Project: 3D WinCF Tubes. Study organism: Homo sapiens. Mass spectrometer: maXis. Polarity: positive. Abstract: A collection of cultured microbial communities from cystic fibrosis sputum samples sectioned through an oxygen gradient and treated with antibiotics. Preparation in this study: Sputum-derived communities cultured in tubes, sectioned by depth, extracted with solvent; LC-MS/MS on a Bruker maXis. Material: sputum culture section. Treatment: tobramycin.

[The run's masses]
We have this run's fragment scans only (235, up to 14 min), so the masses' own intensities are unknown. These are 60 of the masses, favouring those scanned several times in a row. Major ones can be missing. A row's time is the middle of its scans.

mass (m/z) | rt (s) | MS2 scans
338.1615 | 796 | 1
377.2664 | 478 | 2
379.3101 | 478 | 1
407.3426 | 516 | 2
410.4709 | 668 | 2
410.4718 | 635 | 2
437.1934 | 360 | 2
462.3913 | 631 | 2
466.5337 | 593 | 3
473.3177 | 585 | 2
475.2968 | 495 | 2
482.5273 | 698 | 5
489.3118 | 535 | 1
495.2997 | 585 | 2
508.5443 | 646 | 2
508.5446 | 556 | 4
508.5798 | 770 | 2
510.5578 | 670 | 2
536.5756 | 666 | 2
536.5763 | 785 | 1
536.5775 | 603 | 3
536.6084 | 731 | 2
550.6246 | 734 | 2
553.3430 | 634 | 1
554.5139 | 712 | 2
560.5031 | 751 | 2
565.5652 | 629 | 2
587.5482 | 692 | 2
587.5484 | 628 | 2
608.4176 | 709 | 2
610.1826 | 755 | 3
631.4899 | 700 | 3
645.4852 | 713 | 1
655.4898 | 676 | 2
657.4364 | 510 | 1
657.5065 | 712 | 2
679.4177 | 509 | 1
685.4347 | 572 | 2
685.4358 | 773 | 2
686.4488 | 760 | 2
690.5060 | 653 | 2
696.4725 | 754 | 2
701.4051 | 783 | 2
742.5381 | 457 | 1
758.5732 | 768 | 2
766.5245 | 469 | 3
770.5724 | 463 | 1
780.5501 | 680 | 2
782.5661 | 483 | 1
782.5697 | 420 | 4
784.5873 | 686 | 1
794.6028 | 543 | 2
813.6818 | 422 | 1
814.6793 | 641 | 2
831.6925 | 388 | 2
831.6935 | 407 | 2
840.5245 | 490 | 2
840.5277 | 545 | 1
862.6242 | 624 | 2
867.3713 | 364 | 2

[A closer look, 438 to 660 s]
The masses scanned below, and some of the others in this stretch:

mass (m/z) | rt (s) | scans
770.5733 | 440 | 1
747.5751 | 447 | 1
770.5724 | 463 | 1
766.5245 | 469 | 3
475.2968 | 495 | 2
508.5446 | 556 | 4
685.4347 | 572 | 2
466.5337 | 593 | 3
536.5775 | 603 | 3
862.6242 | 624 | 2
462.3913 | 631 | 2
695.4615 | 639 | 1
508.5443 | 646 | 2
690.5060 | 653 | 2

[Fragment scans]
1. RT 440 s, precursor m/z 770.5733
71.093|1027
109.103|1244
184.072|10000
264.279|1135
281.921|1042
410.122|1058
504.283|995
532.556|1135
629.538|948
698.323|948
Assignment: Ion formula probably C43H81NO8P+. Class: Glycerophospholipids.

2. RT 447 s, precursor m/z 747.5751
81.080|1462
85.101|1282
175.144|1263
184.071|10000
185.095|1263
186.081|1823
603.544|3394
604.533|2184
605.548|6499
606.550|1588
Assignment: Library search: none. Formula: undetermined. Low-mass fragments fit 85.101 C6H13+.

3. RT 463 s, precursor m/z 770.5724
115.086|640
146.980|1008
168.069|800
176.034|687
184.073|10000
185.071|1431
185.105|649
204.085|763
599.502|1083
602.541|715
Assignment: Ion formula probably C43H81NO8P+.
Annotated peaks: m/z 176.034 C9H6NO3+; m/z 204.085 C8H14NO5+; m/z 599.502 C39H67O4+

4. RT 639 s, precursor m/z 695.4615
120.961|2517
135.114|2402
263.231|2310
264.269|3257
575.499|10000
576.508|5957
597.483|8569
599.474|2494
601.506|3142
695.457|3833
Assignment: Likely the lipid PA 34:2 (C37H69O8P, [M+Na]+).
Annotated peaks: m/z 575.499 C35H68NaO4+; m/z 597.483 C37H66NaO4+; m/z 695.457 C37H69NaO8P+ precursor

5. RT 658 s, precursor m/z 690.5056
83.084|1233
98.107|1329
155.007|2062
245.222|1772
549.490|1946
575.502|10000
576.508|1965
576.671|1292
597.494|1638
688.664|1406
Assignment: Ion formula probably C37H73NO8P+.

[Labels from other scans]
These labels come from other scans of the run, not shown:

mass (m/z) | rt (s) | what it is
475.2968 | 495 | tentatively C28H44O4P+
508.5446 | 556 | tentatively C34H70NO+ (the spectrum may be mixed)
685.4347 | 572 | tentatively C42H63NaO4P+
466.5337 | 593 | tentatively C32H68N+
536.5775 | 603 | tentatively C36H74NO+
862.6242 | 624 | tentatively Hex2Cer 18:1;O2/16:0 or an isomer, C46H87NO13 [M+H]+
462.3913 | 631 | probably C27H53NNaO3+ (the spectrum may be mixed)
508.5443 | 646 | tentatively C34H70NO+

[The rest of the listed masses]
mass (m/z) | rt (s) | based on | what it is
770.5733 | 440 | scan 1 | tentatively C43H81NO8P+
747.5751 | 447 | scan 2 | not assigned
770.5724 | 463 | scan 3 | tentatively C43H81NO8P+
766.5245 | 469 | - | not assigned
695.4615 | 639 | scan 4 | likely PA 34:2, C37H69O8P [M+Na]+
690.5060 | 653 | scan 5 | tentatively C37H73NO8P+